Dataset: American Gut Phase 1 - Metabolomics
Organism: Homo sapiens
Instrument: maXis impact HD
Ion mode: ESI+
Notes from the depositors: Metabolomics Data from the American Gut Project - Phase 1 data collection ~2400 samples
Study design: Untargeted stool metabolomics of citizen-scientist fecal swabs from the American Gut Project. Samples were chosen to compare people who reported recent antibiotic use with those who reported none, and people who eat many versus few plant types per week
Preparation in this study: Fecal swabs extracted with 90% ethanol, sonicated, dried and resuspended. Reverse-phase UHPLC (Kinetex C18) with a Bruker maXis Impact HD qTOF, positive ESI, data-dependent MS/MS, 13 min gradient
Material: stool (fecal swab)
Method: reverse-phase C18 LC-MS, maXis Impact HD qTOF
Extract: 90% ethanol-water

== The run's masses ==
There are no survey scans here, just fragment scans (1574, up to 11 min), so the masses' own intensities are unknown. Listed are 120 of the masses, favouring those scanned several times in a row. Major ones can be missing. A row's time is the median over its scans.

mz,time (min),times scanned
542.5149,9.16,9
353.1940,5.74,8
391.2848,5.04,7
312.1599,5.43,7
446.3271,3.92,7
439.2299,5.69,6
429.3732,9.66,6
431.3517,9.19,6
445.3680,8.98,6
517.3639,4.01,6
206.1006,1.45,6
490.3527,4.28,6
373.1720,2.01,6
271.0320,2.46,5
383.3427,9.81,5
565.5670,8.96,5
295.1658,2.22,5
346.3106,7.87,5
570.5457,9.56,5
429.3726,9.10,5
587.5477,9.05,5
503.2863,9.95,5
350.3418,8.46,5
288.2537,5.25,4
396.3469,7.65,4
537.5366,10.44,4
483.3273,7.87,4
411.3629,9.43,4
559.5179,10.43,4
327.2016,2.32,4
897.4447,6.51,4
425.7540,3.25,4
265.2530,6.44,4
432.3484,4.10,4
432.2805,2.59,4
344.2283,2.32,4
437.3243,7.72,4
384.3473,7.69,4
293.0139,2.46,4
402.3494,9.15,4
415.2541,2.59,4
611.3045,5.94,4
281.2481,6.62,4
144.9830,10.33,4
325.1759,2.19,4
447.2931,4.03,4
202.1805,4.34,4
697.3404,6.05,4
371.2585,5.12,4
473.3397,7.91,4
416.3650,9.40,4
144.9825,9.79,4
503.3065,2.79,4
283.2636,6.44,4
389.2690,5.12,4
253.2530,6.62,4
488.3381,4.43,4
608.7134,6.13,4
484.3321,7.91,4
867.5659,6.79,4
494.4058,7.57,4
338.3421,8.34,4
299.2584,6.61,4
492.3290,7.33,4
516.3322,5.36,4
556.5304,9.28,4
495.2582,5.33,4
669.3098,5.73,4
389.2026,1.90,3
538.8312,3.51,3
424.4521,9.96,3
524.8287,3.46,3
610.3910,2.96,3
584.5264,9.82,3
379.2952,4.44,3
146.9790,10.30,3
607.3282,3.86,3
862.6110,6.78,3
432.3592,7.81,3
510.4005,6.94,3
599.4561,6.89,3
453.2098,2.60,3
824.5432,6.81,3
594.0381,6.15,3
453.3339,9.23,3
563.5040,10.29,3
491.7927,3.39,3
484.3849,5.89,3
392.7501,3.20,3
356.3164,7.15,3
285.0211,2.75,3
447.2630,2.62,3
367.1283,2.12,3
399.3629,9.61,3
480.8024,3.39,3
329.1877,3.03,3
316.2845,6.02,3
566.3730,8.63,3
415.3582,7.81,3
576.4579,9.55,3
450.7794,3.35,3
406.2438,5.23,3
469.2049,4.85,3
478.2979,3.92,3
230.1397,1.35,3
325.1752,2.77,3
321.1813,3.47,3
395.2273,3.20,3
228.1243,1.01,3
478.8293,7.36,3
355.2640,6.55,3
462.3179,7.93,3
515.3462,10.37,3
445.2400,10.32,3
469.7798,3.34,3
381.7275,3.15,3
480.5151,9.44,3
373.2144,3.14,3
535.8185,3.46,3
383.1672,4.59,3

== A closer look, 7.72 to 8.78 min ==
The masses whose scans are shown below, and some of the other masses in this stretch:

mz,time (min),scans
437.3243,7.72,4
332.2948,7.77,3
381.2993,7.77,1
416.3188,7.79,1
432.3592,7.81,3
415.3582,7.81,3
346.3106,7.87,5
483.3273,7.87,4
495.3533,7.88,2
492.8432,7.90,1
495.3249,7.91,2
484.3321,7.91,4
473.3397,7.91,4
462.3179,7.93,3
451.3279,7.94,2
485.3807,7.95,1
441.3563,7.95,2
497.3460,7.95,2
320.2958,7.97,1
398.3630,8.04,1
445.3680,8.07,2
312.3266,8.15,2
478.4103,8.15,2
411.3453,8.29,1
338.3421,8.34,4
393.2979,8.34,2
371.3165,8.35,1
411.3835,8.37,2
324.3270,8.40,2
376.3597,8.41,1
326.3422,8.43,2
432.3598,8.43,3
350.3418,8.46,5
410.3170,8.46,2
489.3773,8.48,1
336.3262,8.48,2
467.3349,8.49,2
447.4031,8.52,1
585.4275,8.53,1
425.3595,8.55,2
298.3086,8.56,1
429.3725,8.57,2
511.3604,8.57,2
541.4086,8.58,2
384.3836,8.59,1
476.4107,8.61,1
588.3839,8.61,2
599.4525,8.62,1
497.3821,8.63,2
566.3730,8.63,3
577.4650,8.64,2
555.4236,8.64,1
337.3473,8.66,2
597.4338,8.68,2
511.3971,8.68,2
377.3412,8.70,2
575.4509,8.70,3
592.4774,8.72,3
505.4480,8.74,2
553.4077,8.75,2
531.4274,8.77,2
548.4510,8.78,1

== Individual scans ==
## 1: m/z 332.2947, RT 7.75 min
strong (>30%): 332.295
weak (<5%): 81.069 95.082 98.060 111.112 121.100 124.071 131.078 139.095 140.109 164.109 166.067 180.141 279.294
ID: Tentative composition C22H38NO+.

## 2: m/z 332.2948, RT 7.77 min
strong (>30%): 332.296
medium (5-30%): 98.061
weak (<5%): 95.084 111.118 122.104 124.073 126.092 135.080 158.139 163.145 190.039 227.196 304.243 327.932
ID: Tentatively the lipid FA 18:3 amide of pyrrolidine (C22H37NO, [M+H]+).

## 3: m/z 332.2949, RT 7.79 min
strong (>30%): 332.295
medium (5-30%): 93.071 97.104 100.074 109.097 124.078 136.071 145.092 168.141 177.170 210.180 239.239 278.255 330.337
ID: Tentative composition C22H38NO+. A better scan would help confirm this.

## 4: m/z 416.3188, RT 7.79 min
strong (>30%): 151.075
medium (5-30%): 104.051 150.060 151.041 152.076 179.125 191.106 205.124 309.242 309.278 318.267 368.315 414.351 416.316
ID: Tentative composition C23H46NO3S+.
Peaks:
  151.075 C9H11O2+
  191.106 C12H15O2+
  309.242 C19H33O3+
  309.278 C20H37O2+
  368.315 C22H42NO3+ (loss of CH4S)
  416.316 C23H46NO3S+ (precursor)

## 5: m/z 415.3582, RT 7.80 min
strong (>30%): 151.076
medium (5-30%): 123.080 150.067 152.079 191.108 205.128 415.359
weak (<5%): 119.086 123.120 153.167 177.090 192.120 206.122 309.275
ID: Ion formula C28H47O2+; adduct and structure open. A better scan would help confirm this.
Peaks:
  123.080 C8H11O+
  151.076 C9H11O2+
  191.108 C12H15O2+
  415.359 C28H47O2+ (precursor)
Candidates for C28H46O2 [M+H]+, with the chance of each:
  CC(=CCCC1(C)CCc2cc(O)c(C)c(C)c2O1)CCCC(C)CCCC(C)C, p=8%
  dehydro-gamma-tocopherol, Cc1c(O)cc2c(c1C)OC(C)(CCCC(C)CCCC(C)CCCC(C)C)C=C2, p=7%
  CC(=CCCC(C)CCCC1(C)CCc2cc(O)c(C)c(C)c2O1)CCCC(C)C, p=7%
  CC(C)=CCCC(C)CCCC(C)CCCC1(C)CCc2cc(O)c(C)c(C)c2O1, p=7%
  CC(=CCCC(C)CCCC1(C)CCc2c(C)c(O)cc(C)c2O1)CCCC(C)C, p=5%
  not listed, p=66%

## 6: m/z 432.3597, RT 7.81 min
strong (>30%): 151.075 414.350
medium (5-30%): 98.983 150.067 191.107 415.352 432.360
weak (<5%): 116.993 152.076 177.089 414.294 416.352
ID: Tentative composition C26H46N3O2+. A better scan would help confirm this.
Peaks:
  151.075 C9H11O2+
  191.107 C12H15O2+
  414.350 C26H44N3O+ (loss of H2O)
  432.360 C26H46N3O2+ (precursor)

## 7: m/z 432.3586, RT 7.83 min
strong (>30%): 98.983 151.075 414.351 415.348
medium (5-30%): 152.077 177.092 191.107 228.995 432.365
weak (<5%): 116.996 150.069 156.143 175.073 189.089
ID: Tentative composition C26H46N3O2+. A better scan would help confirm this.

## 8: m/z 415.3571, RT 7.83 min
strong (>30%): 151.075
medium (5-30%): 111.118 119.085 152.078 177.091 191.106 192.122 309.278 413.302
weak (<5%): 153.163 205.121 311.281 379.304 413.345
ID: Ion formula C28H47O2+; adduct and structure open. A better scan would help confirm this.
Peaks:
  119.085 C9H11+
  151.075 C9H11O2+
  177.091 C11H13O2+
  191.106 C12H15O2+
  205.121 C13H17O2+
  309.278 C20H37O2+
Candidates for C28H46O2 [M+H]+, with the chance of each:
  CC(=CCCC1(C)CCc2cc(O)c(C)c(C)c2O1)CCCC(C)CCCC(C)C, p=8%
  dehydro-gamma-tocopherol, Cc1c(O)cc2c(c1C)OC(C)(CCCC(C)CCCC(C)CCCC(C)C)C=C2, p=7%
  CC(=CCCC(C)CCCC1(C)CCc2cc(O)c(C)c(C)c2O1)CCCC(C)C, p=7%
  CC(C)=CCCC(C)CCCC(C)CCCC1(C)CCc2cc(O)c(C)c(C)c2O1, p=7%
  CC(=CCCC(C)CCCC1(C)CCc2c(C)c(O)cc(C)c2O1)CCCC(C)C, p=5%
  not listed, p=66%

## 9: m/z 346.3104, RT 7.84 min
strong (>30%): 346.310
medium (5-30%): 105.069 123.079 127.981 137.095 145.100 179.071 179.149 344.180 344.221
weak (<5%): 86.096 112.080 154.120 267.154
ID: Tentative composition C23H40NO+. A better scan would help confirm this.

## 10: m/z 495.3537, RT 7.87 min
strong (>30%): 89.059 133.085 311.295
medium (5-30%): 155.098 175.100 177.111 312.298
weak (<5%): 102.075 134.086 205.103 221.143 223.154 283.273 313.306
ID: Tentative composition C24H52N2O6P+. A better scan would help confirm this.
Peaks:
  311.295 C20H39O2+

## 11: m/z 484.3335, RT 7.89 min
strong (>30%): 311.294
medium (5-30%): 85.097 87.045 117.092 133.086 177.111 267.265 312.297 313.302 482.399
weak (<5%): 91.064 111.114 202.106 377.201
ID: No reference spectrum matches. Formula: undetermined. Fragments with one fitting formula: 133.086 C6H13O3+, 87.045 C4H7O2+.

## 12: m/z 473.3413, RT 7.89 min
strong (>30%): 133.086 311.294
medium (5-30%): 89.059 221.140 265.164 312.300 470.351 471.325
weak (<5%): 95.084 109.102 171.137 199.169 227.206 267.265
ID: Likely Phylloquinone, CC(=CCC1=C(C)C(=O)c2ccccc2C1=O)CCCC(C)CCCC(C)CCCC(C)C or a close isomer (C31H46O2, [M+Na]+). A better scan would help confirm this.
Peaks:
  109.102 C8H13+
  199.169 C12H23O2+
  311.294 C20H39O2+
Candidates for C31H46O2 [M+Na]+, with the chance of each:
  Phylloquinone, CC(=CCC1=C(C)C(=O)c2ccccc2C1=O)CCCC(C)CCCC(C)CCCC(C)C, p=41%
  not listed, p=59%

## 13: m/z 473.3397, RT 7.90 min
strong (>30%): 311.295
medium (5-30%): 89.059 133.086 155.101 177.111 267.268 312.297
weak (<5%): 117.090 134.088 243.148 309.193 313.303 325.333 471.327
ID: Tentatively Phylloquinone, CC(=CCC1=C(C)C(=O)c2ccccc2C1=O)CCCC(C)CCCC(C)CCCC(C)C or a related isomer (C31H46O2, [M+Na]+). A better scan would help confirm this.
Peaks:
  267.268 C18H35O+
  311.295 C20H39O2+

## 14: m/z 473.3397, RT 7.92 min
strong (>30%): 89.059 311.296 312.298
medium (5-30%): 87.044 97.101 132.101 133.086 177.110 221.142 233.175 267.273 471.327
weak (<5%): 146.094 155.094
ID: Tentatively Phylloquinone, CC(=CCC1=C(C)C(=O)c2ccccc2C1=O)CCCC(C)CCCC(C)CCCC(C)C or a related isomer (C31H46O2, [M+Na]+). A better scan would help confirm this.
Peaks:
  87.044 C4H7O2+
  97.101 C7H13+
  311.296 C20H39O2+

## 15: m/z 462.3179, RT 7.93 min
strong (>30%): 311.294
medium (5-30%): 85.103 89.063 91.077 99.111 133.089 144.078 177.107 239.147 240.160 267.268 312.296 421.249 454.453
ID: Tentative composition C27H44NO5+. A better scan would help confirm this.
Peaks:
  240.160 C13H22NO3+
  267.268 C18H35O+
  311.294 C20H39O2+

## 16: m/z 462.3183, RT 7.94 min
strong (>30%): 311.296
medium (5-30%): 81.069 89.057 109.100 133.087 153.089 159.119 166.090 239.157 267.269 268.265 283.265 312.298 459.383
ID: Tentative composition C27H44NO5+. A better scan would help confirm this.
Peaks:
  81.069 C6H9+
  109.100 C8H13+
  267.269 C18H35O+
  268.265 C17H34NO+
  311.296 C20H39O2+
Candidates for C27H40O5 [M+NH4]+, with the chance of each:
  CC1CCC2(OC1)OC1CC3C4CCC5CC(O)CCC5(C)C4C(=O)C(=O)C3(C)C1C2C, p=13%
  CC1COC2(OC3CC4C5CCC6CC(O)CCC6(C)C5CC(=O)C4(C)C3C2C)C(=O)C1, p=8%
  Nummularogenin, CC1CCC2(OC1)OC1CC3C4CCC5CC(O)C(=O)CC5(C)C4CC(=O)C3(C)C1C2C, p=8%
  CC1COC2(OC3CC4C5CC(=O)C6CC(O)CCC6(C)C5CCC4(C)C3C2C)C(=O)C1, p=7%
  not listed, p=64%

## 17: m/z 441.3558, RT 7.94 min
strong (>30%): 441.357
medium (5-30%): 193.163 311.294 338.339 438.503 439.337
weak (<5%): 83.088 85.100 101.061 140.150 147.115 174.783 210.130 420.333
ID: Tentative composition C26H49O5+. A better scan would help confirm this.

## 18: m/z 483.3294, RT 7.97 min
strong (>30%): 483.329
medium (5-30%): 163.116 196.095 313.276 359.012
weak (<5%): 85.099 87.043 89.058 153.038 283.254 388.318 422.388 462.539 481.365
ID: Tentative composition C25H48NaO7+. This ion alone may not settle the call.

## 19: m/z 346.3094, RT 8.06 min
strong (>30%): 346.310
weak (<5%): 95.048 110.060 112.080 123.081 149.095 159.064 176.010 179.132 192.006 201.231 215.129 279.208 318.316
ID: Ion formula C23H40NO+; adduct and structure open. A better scan would help confirm this.

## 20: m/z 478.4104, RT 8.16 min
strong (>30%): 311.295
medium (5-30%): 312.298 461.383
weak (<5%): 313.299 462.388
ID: Ion formula C26H56NO6+; adduct and structure open. Much of the strong signal is not assigned to this ion.

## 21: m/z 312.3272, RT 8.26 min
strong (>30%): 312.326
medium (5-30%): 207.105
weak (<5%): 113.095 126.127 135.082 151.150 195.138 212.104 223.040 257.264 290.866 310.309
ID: Tentative composition C20H42NO+. A better scan would help confirm this.

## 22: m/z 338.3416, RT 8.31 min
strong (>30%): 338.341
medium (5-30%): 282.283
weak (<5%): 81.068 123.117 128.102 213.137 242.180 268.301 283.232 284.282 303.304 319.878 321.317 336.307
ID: Tentative composition C22H44NO+.

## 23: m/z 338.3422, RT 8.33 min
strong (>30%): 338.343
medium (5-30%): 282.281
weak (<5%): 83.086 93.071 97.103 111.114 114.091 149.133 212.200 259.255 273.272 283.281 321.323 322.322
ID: Tentative composition C22H44NO+.

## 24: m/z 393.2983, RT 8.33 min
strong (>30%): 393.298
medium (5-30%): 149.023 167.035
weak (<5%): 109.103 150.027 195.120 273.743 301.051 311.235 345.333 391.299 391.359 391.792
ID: Tentative composition C24H41O4+. A better scan would help confirm this.

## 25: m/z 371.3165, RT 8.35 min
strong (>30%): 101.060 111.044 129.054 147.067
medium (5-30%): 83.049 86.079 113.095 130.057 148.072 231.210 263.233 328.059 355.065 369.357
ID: Likely Di(2-ethylhexyl) adipate, CCCCC(CC)COC(=O)CCCCC(=O)OCC(CC)CCCC (C22H42O4, [M+H]+). Likely class: Fatty Acyls.
Peaks:
  83.049 C5H7O+
  101.060 C5H9O2+
  111.044 C6H7O2+
  113.095 C7H13O+
  129.054 C6H9O3+
Candidates for C22H42O4 [M+H]+, with the chance of each:
  Di(2-ethylhexyl) adipate, CCCCC(CC)COC(=O)CCCCC(=O)OCC(CC)CCCC, p=83%
  not listed, p=17%

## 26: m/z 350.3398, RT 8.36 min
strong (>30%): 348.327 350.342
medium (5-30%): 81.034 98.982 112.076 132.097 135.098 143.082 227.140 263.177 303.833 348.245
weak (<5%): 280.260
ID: Tentative composition C23H44NO+. A better scan would help confirm this.

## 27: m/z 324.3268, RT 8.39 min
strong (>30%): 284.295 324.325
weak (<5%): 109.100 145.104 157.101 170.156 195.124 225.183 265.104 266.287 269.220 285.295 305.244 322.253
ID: Tentative composition C21H42NO+. A better scan would help confirm this.
Peaks:
  284.295 C18H38NO+ (loss of C3H4)
  324.325 C21H42NO+ (precursor)

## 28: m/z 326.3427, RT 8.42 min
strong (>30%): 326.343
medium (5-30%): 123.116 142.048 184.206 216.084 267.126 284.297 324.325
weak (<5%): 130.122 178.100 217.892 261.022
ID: Ion formula C21H44NO+; adduct and structure open. A better scan would help confirm this.

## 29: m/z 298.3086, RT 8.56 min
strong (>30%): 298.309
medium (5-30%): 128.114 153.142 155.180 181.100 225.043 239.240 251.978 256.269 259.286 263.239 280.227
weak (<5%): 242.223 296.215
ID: Tentative composition C19H40NO+. A better scan would help confirm this.

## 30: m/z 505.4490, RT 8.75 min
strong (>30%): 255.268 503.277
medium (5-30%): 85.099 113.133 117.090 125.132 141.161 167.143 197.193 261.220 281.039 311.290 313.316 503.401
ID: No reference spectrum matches. Formula: undetermined. Fragments with one fitting formula: 125.132 C9H17+, 113.133 C8H17+.

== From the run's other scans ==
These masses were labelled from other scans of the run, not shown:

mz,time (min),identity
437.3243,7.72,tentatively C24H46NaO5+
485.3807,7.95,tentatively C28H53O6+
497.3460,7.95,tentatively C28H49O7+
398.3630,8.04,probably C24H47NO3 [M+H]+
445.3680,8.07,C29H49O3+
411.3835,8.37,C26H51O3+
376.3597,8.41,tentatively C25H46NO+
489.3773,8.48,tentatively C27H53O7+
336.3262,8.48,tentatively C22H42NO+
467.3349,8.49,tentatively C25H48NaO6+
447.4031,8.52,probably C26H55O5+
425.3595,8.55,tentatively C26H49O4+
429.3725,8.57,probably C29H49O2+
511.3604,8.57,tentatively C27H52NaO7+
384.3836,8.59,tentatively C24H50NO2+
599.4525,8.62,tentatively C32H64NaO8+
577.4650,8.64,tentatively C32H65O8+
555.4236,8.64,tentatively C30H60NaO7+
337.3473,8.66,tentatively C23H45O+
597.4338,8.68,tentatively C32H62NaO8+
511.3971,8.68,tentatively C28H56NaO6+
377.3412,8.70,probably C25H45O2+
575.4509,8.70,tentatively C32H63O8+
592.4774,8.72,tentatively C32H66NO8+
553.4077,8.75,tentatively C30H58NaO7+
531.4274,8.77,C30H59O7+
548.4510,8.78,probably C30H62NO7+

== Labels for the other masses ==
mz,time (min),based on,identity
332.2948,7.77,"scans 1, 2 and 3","tentatively FA 18:3 amide of pyrrolidine, C22H37NO [M+H]+"
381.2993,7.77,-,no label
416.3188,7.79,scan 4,tentatively C23H46NO3S+
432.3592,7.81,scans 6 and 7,tentatively C26H46N3O2+
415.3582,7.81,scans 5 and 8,probably C28H47O2+
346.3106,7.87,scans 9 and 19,tentatively C23H40NO+
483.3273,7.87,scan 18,tentatively C25H48NaO7+
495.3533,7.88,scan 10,tentatively C24H52N2O6P+
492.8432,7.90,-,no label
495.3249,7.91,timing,probably [M+2Na-H]+ of the molecule that gives 473.3397 (likely Phylloquinone or an isomer)
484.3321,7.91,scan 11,no label
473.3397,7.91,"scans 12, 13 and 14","likely Phylloquinone or an isomer, C31H46O2 [M+Na]+"
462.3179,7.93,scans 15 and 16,tentatively C27H44NO5+
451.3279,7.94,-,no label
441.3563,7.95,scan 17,tentatively C26H49O5+
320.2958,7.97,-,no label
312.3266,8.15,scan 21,tentatively C20H42NO+
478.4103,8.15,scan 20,probably C26H56NO6+ (the spectrum may be mixed)
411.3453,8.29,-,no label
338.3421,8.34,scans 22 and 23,tentatively C22H44NO+
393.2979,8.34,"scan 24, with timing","tentatively C24H41O4+, though it may just be [M+Na]+ of the molecule that gives 371.3165 (likely Di(2-ethylhexyl) adipate), usually a lab contaminant"
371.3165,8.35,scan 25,"likely Di(2-ethylhexyl) adipate, C22H42O4 [M+H]+, usually a lab contaminant"
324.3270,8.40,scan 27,tentatively C21H42NO+
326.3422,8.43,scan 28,probably C21H44NO+
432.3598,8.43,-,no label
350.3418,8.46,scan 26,tentatively C23H44NO+
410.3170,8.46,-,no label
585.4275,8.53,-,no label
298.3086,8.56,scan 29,tentatively C19H40NO+
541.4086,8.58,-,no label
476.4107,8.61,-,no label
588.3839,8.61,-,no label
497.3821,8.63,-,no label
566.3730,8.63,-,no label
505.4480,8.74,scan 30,no label

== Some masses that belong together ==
- At 7.91 min, 2 masses probably come from one molecule, likely Phylloquinone or an isomer (C31H46O2): 473.3397 [M+Na]+ and 495.3249 [M+2Na-H]+.